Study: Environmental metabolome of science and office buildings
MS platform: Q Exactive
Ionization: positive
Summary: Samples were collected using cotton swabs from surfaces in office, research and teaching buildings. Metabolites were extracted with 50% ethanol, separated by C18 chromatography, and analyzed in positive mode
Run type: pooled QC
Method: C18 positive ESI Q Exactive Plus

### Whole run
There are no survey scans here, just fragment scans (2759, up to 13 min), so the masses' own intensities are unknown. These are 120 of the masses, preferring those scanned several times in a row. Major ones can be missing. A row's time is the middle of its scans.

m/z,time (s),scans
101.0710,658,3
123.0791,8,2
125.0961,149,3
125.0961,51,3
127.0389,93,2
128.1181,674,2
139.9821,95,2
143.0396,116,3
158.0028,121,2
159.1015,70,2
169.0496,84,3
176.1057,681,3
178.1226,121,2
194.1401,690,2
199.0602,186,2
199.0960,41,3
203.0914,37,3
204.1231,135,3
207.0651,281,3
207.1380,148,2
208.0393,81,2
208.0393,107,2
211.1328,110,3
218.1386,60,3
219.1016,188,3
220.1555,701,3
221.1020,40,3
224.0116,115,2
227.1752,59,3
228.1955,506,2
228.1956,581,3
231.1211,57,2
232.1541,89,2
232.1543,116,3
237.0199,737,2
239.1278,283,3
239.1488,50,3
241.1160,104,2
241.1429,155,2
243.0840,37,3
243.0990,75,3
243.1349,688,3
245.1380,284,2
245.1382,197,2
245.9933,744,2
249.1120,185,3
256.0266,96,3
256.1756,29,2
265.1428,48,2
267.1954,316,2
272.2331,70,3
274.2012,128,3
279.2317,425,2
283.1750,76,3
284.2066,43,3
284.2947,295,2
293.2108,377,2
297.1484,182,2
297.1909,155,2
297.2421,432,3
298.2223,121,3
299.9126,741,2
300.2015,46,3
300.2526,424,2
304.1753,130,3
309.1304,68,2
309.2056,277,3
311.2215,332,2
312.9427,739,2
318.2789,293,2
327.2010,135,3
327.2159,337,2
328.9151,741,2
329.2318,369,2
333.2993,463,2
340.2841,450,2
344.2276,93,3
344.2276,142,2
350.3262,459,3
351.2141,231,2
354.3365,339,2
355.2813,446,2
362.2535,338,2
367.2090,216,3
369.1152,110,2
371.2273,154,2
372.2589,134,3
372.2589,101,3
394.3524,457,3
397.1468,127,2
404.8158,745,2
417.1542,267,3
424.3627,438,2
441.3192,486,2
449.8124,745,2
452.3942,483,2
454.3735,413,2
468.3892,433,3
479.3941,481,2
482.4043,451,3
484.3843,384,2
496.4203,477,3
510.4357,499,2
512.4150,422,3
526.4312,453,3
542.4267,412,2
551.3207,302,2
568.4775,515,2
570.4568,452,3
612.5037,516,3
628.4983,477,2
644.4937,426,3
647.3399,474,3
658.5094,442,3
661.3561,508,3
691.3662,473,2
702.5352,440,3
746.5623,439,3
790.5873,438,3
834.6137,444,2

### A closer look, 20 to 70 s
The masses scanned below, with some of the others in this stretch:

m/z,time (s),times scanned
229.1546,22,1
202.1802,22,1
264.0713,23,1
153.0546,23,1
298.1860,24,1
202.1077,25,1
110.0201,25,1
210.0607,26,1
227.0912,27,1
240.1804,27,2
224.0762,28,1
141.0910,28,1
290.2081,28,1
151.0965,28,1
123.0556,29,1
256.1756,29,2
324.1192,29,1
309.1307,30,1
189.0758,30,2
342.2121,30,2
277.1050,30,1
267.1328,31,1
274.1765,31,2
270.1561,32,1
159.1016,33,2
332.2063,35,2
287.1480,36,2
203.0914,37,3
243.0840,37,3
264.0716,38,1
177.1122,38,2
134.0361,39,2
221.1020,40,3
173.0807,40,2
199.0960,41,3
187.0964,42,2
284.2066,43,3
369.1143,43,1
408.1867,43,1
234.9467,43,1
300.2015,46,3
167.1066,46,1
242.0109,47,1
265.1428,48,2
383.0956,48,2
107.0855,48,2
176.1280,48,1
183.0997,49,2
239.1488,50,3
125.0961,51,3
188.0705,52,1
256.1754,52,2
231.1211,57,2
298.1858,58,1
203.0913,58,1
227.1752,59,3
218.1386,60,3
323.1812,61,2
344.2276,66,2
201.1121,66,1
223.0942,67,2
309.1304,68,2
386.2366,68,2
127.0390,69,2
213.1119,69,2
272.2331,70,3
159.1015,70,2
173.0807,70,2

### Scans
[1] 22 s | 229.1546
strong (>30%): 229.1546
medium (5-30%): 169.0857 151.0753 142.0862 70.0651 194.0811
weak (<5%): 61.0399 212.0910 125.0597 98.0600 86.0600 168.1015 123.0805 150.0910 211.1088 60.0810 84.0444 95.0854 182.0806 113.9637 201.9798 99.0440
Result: Best ion formula, uncertain: C11H21N2O3+.
Annotated peaks: 60.0810 = C3H10N+; 70.0651 = C4H8N+; 84.0444 = C4H6NO+; 86.0600 = C4H8NO+; 95.0854 = C7H11+; 98.0600 = C5H8NO+; 99.0440 = C5H7O2+; 123.0805 = C8H11O+; 125.0597 = C7H9O2+; 142.0862 = C7H12NO2+; 150.0910 = C9H12NO+; 151.0753 = C9H11O2+; 168.1015 = C9H14NO2+; 169.0857 = C9H13O3+; 229.1546 = precursor

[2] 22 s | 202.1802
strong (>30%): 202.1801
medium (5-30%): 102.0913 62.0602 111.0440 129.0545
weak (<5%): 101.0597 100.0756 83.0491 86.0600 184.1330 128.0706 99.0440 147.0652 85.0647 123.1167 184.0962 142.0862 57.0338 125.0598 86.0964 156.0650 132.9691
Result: [M+H]+ of C11H23NO2; a weak lead is 4-Hydroxy-1-(2-hydroxyethyl)-2,2,6,6-tetramethylpiperidine, CC1(C)CC(O)CC(C)(C)N1CCO or something close to it.
Possible structures for C11H23NO2 [M+H]+ (probability): 4-Hydroxy-1-(2-hydroxyethyl)-2,2,6,6-tetramethylpiperidine, CC1(C)CC(O)CC(C)(C)N1CCO: 0.33; 1-ethoxy-2,2,6,6-tetramethylpiperidin-4-ol, CCON1C(C)(C)CC(O)CC1(C)C: 0.03; 1-(2-hydroxyethyl)-2,2,5,5-tetramethylpiperidin-4-ol, CC1(C)CN(CCO)C(C)(C)CC1O: 0.03; something else: 0.61
Annotated peaks: 57.0338 = C3H5O+; 62.0602 = C2H8NO+; 83.0491 = C5H7O+; 85.0647 = C5H9O+; 86.0600 = C4H8NO+; 86.0964 = C5H12N+; 99.0440 = C5H7O2+; 100.0756 = C5H10NO+; 101.0597 = C5H9O2+; 102.0913 = C5H12NO+; 123.1167 = C9H15+; 202.1801 = precursor

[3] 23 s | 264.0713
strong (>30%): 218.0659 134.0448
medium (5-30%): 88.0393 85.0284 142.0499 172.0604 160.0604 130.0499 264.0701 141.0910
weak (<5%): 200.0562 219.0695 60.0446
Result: Tentatively 2-[bis(carboxymethyl)amino]pentanedioic acid, O=C(O)CCC(C(=O)O)N(CC(=O)O)CC(=O)O (C9H13NO8, [M+H]+). Class: Carboxylic acids and derivatives.
Possible structures for C9H13NO8 [M+H]+ (probability): 2-[bis(carboxymethyl)amino]pentanedioic acid, O=C(O)CCC(C(=O)O)N(CC(=O)O)CC(=O)O: 0.52; 2-[bis(formyloxymethyl)amino]pentanedioic acid, O=COCN(COC=O)C(CCC(=O)O)C(=O)O: 0.05; something else: 0.43
Annotated peaks: 85.0284 = C4H5O2+; 88.0393 = C3H6NO2+; 130.0499 = C5H8NO3+; 134.0448 = C4H8NO4+; 142.0499 = C6H8NO3+; 160.0604 = C6H10NO4+; 172.0604 = C7H10NO4+; 200.0562 = C8H10NO5+; 218.0659 = C8H12NO6+; 264.0701 = precursor

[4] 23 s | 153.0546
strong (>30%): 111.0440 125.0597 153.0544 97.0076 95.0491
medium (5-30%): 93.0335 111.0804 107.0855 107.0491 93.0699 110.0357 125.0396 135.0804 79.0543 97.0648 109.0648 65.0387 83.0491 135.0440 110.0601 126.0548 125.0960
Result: C8H9O3+; most likely C8H8O3 as [M+H]+. No structure assigned.
Annotated peaks: 65.0387 = C5H5+; 79.0543 = C6H7+; 83.0491 = C5H7O+; 93.0335 = C6H5O+; 95.0491 = C6H7O+; 97.0648 = C6H9O+; 107.0491 = C7H7O+; 109.0648 = C7H9O+; 110.0357 = C6H6O2+•; 111.0440 = C6H7O2+; 125.0597 = C7H9O2+; 135.0440 = C8H7O2+; 153.0544 = precursor

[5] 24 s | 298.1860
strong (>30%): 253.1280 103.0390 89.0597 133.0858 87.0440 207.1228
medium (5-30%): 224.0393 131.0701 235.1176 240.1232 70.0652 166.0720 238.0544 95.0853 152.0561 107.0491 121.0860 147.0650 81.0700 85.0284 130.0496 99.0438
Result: C12H28NO7+; most likely C12H24O7 as [M+NH4]+. No structure assigned. A better scan would help confirm this.
Annotated peaks: 81.0700 = C6H9+; 85.0284 = C4H5O2+; 87.0440 = C4H7O2+; 89.0597 = C4H9O2+; 95.0853 = C7H11+; 99.0438 = C5H7O2+; 103.0390 = C4H7O3+; 107.0491 = C7H7O+; 121.0860 = C5H13O3+; 131.0701 = C6H11O3+; 133.0858 = C6H13O3+; 147.0650 = C6H11O4+; 152.0561 = C4H10NO5+; 207.1228 = C9H19O5+; 235.1176 = C10H19O6+; 253.1280 = C10H21O7+

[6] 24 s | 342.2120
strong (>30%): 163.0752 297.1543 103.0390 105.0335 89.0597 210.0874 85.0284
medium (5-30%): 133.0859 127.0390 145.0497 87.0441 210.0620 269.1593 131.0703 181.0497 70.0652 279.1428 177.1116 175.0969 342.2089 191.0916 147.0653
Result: C14H32NO8+; most likely C14H28O8 as [M+NH4]+. No structure assigned.
Possible structures for C14H28O8 [M+NH4]+ (probability): CCOC(=O)COCCOCCOCCOCCOCCO: 0.12; something else: 0.88
Annotated peaks: 85.0284 = C4H5O2+; 87.0441 = C4H7O2+; 89.0597 = C4H9O2+; 103.0390 = C4H7O3+; 105.0335 = C7H5O+; 127.0390 = C6H7O3+; 131.0703 = C6H11O3+; 133.0859 = C6H13O3+; 145.0497 = C6H9O4+; 147.0653 = C6H11O4+; 163.0752 = C10H11O2+; 175.0969 = C8H15O4+; 177.1116 = C8H17O4+; 181.0497 = C9H9O4+; 269.1593 = C11H25O7+; 279.1428 = C12H23O7+; 297.1543 = C12H25O8+; 342.2089 = precursor

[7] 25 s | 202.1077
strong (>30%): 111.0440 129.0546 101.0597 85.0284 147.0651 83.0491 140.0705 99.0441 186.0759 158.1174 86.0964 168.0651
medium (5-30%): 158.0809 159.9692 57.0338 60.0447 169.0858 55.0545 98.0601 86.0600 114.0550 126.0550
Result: Best ion formula, uncertain: C9H16NO4+.
Annotated peaks: 55.0545 = C4H7+; 57.0338 = C3H5O+; 60.0447 = C2H6NO+; 83.0491 = C5H7O+; 85.0284 = C4H5O2+; 86.0600 = C4H8NO+; 86.0964 = C5H12N+; 98.0601 = C5H8NO+; 99.0441 = C5H7O2+; 101.0597 = C5H9O2+; 111.0440 = C6H7O2+; 114.0550 = C5H8NO2+; 126.0550 = C6H8NO2+; 129.0546 = C6H9O3+; 140.0705 = C7H10NO2+; 147.0651 = C6H11O4+; 158.0809 = C7H12NO3+; 158.1174 = C8H16NO2+; 168.0651 = C8H10NO3+; 186.0759 = C8H12NO4+

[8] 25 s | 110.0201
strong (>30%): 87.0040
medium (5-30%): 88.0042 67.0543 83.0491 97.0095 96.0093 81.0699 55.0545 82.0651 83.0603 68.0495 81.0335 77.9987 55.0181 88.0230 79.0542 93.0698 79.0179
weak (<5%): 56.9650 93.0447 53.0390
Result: Likely inorganic or metal-containing ion. A better scan would help confirm this.

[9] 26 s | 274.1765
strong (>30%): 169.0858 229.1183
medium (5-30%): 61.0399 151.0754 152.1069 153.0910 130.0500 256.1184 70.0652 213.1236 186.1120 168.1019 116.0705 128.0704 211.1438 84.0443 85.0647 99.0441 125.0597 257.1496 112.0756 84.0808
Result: Ion C12H24N3O4+; neutral C12H23N3O4, RDBE 3; structure open.
Annotated peaks: 70.0652 = C4H8N+; 84.0443 = C4H6NO+; 84.0808 = C5H10N+; 85.0647 = C5H9O+; 99.0441 = C5H7O2+; 112.0756 = C6H10NO+; 116.0705 = C5H10NO2+; 125.0597 = C7H9O2+; 128.0704 = C6H10NO2+; 130.0500 = C5H8NO3+; 151.0754 = C9H11O2+; 152.1069 = C9H14NO+; 153.0910 = C9H13O2+; 168.1019 = C9H14NO2+; 169.0858 = C9H13O3+; 186.1120 = C9H16NO3+; 211.1438 = C11H19N2O2+; 213.1236 = C10H17N2O3+; 229.1183 = C10H17N2O4+; 257.1496 = C12H21N2O4+

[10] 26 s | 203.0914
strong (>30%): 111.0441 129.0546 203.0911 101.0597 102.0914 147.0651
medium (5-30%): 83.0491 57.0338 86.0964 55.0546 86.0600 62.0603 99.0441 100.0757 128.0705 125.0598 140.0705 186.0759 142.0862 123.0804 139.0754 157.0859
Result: Neutral losses: C6H10O4 to 57.0338. Small ions: 157.0859 C8H13O3+, 147.0651 C6H11O4+, 142.0862 C7H12NO2+, 140.0705 C7H10NO2+, 139.0754 C8H11O2+, 129.0546 C6H9O3+, 128.0705 C6H10NO2+, 125.0598 C7H9O2+, 123.0804 C8H11O+, 111.0441 C6H7O2+, 101.0597 C5H9O2+, 100.0757 C5H10NO+, 99.0441 C5H7O2+, 86.0600 C4H8NO+, 83.0491 C5H7O+, 62.0603 C2H8NO+, 57.0338 C3H5O+, 55.0546 C4H7+.

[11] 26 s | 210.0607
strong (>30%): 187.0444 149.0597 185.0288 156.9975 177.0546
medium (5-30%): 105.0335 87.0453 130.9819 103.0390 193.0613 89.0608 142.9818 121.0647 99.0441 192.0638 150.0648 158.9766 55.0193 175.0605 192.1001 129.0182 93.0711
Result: C6H12NO7+; most likely C6H8O7 as [M+NH4]+. No structure assigned. Much of the strong signal is not assigned to this ion.

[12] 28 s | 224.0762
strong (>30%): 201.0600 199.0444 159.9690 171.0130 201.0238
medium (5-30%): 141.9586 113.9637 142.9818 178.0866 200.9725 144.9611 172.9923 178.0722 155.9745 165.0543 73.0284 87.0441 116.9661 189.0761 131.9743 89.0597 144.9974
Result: Best ion formula, uncertain: C7H14NO7+. Another ion of the same compound would help confirm this. Much of the strong signal is not assigned to this ion.

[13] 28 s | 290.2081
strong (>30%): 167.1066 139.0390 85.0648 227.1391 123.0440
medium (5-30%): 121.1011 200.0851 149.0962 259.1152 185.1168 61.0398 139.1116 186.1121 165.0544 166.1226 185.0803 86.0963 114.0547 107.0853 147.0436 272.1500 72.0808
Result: Small ions: 167.1066 C10H15O2+, 166.1226 C10H16NO+, 139.1116 C9H15O+, 121.1011 C9H13+, 114.0547 C5H8NO2+, 107.0853 C8H11+, 86.0963 C5H12N+, 85.0648 C5H9O+, 72.0808 C4H10N+.

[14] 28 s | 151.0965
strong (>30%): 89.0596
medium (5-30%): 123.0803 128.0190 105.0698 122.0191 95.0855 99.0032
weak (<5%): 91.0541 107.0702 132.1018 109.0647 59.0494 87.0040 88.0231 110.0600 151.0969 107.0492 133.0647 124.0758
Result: [M+H]+ of C6H14O4, probably Triethylene glycol, OCCOCCOCCO.
Possible structures for C6H14O4 [M+H]+ (probability): Triethylene glycol, OCCOCCOCCO: 0.77; something else: 0.23
Annotated peaks: 59.0494 = C3H7O+; 89.0596 = C4H9O2+; 107.0702 = C4H11O3+; 151.0969 = precursor

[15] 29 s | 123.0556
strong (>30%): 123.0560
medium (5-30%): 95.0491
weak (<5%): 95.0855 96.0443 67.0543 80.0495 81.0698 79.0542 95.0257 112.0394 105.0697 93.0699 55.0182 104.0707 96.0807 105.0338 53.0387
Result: The ion is C6H7N2O+.

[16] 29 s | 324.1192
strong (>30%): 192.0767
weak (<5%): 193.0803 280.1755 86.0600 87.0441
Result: Neutral losses: C5H8O4 to 192.0767. Formula candidates: C14H18N3O6+ 0.42.

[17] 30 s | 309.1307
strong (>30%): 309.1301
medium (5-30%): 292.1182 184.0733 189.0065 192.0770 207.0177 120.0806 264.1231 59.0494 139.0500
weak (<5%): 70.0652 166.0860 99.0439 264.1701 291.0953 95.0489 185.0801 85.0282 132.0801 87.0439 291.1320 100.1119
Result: Small ions: 139.0500 C6H7N2O2+, 120.0806 C8H10N+, 100.1119 C6H14N+, 99.0439 C5H7O2+, 95.0489 C6H7O+, 87.0439 C4H7O2+, 85.0282 C4H5O2+, 70.0652 C4H8N+, 59.0494 C3H7O+. Commonly read as 120.0806 (phenylalanine immonium), 70.0652 (proline immonium), though other structures fit.

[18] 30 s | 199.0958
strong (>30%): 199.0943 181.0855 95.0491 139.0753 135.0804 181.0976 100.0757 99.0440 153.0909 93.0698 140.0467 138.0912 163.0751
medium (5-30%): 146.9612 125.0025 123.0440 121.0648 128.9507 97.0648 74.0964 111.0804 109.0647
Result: Neutral losses: H2O to 181.0855, CH2O2 to 153.0909, C2H4O2 to 139.0753, CH2O2 + H2O to 135.0804. Small ions: 153.0909 C9H13O2+, 139.0753 C8H11O2+, 138.0912 C8H12NO+, 135.0804 C9H11O+, 123.0440 C7H7O2+, 121.0648 C8H9O+, 111.0804 C7H11O+, 109.0647 C7H9O+, 99.0440 C5H7O2+, 97.0648 C6H9O+, 95.0491 C6H7O+, 93.0698 C7H9+.

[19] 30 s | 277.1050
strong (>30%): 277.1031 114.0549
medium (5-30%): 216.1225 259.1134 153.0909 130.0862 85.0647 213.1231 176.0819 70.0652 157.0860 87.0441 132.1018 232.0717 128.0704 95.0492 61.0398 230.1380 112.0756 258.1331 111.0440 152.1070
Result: Small ions: 157.0860 C8H13O3+, 132.1018 C6H14NO2+, 130.0862 C6H12NO2+, 128.0704 C6H10NO2+, 114.0549 C5H8NO2+, 112.0756 C6H10NO+, 111.0440 C6H7O2+, 95.0492 C6H7O+, 87.0441 C4H7O2+, 85.0647 C5H9O+, 70.0652 C4H8N+. Commonly read as 70.0652 (proline immonium), though other structures fit.

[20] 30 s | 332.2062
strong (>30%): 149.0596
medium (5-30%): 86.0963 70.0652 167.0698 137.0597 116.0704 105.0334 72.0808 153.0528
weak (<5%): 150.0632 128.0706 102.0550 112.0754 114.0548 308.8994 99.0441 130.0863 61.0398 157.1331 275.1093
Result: C16H30NO6+; most likely C16H26O6 as [M+NH4]+. No structure assigned. A better scan would help confirm this.
Annotated peaks: 105.0334 = C7H5O+; 137.0597 = C8H9O2+; 149.0596 = C9H9O2+; 167.0698 = C9H11O3+

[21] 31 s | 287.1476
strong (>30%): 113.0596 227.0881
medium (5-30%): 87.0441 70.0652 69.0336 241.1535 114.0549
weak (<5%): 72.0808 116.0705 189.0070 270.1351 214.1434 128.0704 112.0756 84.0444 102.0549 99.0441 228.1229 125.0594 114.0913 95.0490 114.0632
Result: Best ion formula, uncertain: C14H23O6+. A better scan would help confirm this.
Possible structures for C14H22O6 [M+H]+ (probability): C=C(C)C(=O)OCCOCCOCCOC(=O)C(=C)C: 0.28; something else: 0.72
Annotated peaks: 69.0336 = C4H5O+; 87.0441 = C4H7O2+; 113.0596 = C6H9O2+

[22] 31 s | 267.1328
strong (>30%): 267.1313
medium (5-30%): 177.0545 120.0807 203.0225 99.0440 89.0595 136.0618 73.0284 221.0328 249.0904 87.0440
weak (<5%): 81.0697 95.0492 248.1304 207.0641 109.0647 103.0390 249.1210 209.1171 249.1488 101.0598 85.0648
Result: Small ions: 136.0618 C5H6N5+, 120.0807 C8H10N+, 109.0647 C7H9O+, 103.0390 C4H7O3+, 101.0598 C5H9O2+, 99.0440 C5H7O2+, 95.0492 C6H7O+, 89.0595 C4H9O2+, 87.0440 C4H7O2+, 85.0648 C5H9O+, 81.0697 C6H9+, 73.0284 C3H5O2+. Commonly read as 136.0618 (protonated adenine), 120.0807 (phenylalanine immonium), 89.0595 (polyethylene glycol unit), though other structures fit.

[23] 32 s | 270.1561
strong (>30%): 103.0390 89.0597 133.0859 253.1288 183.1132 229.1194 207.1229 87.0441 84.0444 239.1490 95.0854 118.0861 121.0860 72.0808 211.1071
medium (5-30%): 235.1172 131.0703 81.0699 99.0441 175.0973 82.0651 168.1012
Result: Best ion formula, uncertain: C11H20N5O3+.
Annotated peaks: 72.0808 = C4H10N+; 81.0699 = C6H9+; 82.0651 = C5H8N+; 84.0444 = C4H6NO+; 87.0441 = C4H7O2+; 95.0854 = C7H11+; 99.0441 = C5H7O2+; 103.0390 = C4H7O3+; 118.0861 = C5H12NO2+; 121.0860 = C5H13O3+; 131.0703 = C6H11O3+; 168.1012 = C9H14NO2+; 175.0973 = C9H11N4+; 183.1132 = C9H15N2O2+; 207.1229 = C10H15N4O+; 211.1071 = C10H15N2O3+; 253.1288 = C11H17N4O3+

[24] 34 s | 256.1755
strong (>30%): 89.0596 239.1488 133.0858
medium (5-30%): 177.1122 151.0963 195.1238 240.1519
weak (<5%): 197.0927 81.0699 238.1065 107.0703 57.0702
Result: [M+NH4]+ of C10H22O6, probably pentaethylene glycol, OCCOCCOCCOCCOCCO. Class: Organooxygen compounds.
Possible structures for C10H22O6 [M+NH4]+ (probability): pentaethylene glycol, OCCOCCOCCOCCOCCO: 0.89; something else: 0.11
Annotated peaks: 89.0596 = C4H9O2+; 133.0858 = C6H13O3+; 151.0963 = C6H15O4+; 177.1122 = C8H17O4+; 239.1488 = C10H23O6+

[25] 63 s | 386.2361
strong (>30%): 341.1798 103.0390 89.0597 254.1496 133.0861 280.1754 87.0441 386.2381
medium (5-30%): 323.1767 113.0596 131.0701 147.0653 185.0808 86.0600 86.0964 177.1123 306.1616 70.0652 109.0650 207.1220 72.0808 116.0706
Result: Small ions: 147.0653 C6H11O4+, 133.0861 C6H13O3+, 131.0701 C6H11O3+, 116.0706 C5H10NO2+, 113.0596 C6H9O2+, 109.0650 C7H9O+, 103.0390 C4H7O3+, 89.0597 C4H9O2+, 87.0441 C4H7O2+, 86.0964 C5H12N+, 86.0600 C4H8NO+, 72.0808 C4H10N+, 70.0652 C4H8N+. Commonly read as 133.0861 (polyethylene glycol unit), 89.0597 (polyethylene glycol unit), though other structures fit.

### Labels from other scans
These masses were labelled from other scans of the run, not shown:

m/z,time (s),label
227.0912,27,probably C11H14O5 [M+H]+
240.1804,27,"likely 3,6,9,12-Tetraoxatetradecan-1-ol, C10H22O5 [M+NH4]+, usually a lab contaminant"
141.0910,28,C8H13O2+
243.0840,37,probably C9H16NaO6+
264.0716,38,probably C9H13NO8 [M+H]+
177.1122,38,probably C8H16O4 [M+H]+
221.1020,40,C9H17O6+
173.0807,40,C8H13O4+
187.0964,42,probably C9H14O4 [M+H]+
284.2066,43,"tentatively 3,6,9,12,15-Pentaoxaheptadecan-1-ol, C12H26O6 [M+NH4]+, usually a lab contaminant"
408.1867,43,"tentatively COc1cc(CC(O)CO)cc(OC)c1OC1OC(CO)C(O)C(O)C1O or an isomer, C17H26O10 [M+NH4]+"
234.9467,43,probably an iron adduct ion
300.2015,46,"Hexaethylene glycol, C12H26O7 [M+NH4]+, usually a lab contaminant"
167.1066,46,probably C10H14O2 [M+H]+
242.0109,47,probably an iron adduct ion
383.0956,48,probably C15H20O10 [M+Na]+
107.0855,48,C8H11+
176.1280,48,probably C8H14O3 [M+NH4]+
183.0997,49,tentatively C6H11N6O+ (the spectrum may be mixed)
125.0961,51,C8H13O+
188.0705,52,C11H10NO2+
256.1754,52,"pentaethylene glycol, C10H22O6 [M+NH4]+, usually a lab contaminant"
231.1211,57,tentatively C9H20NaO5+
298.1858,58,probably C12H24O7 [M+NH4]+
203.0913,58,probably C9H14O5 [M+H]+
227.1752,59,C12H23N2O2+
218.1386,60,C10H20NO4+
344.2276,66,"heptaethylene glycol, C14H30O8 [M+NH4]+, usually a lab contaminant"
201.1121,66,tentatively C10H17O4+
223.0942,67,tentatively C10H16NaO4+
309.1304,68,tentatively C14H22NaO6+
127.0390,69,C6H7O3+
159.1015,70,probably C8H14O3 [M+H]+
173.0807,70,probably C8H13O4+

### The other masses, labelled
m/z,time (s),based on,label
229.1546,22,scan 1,tentatively C11H21N2O3+
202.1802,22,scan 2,"tentatively 4-Hydroxy-1-(2-hydroxyethyl)-2,2,6,6-tetramethylpiperidine or an isomer, C11H23NO2 [M+H]+, usually a lab contaminant"
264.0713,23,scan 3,"tentatively 2-[bis(carboxymethyl)amino]pentanedioic acid, C9H13NO8 [M+H]+"
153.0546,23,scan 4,probably C8H8O3 [M+H]+
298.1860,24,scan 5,probably C12H24O7 [M+NH4]+
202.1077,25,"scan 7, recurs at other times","tentatively C9H16NO4+ (perhaps background, or a peak's tail)"
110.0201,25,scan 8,probably an inorganic or metal-containing ion
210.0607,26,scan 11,probably C6H8O7 [M+NH4]+ (the spectrum may be mixed)
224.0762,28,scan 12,tentatively C7H14NO7+ (the spectrum may be mixed)
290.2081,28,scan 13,unassigned
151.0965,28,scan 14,"likely Triethylene glycol, C6H14O4 [M+H]+, usually a lab contaminant"
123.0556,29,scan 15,probably C6H7N2O+
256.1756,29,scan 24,"likely pentaethylene glycol, C10H22O6 [M+NH4]+, usually a lab contaminant"
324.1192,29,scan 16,unassigned
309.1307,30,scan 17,unassigned
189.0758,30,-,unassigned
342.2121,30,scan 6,probably C14H28O8 [M+NH4]+
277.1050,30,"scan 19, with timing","probably [M+K]+ of the molecule that gives 256.1756 (likely pentaethylene glycol), usually a lab contaminant"
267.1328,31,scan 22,unassigned
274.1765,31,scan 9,C12H24N3O4+
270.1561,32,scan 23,tentatively C11H20N5O3+
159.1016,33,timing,probably [M+H-H2O]+ of the molecule that gives 177.1122 (C8H16O4)
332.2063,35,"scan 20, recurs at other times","probably C16H26O6 [M+NH4]+ (perhaps background, or a peak's tail)"
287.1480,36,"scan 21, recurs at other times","tentatively C14H23O6+ (perhaps background, or a peak's tail)"
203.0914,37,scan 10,unassigned
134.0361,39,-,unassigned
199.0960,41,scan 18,unassigned
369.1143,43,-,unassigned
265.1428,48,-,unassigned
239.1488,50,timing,"probably [M+H]+ of the molecule that gives 256.1754 (pentaethylene glycol), usually a lab contaminant"
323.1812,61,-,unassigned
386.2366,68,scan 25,unassigned
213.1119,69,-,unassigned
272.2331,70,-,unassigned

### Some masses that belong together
- At 29 s, 2 masses probably come from one molecule, likely pentaethylene glycol (C10H22O6), usually a lab contaminant: 256.1756 [M+NH4]+ and 277.1050 [M+K]+.
- At 38 s, 2 masses probably come from one molecule, C8H16O4: 177.1122 [M+H]+ and 159.1016 [M+H-H2O]+.
- At 52 s, 2 masses probably come from one molecule, pentaethylene glycol (C10H22O6), usually a lab contaminant: 256.1754 [M+NH4]+ and 239.1488 [M+H]+.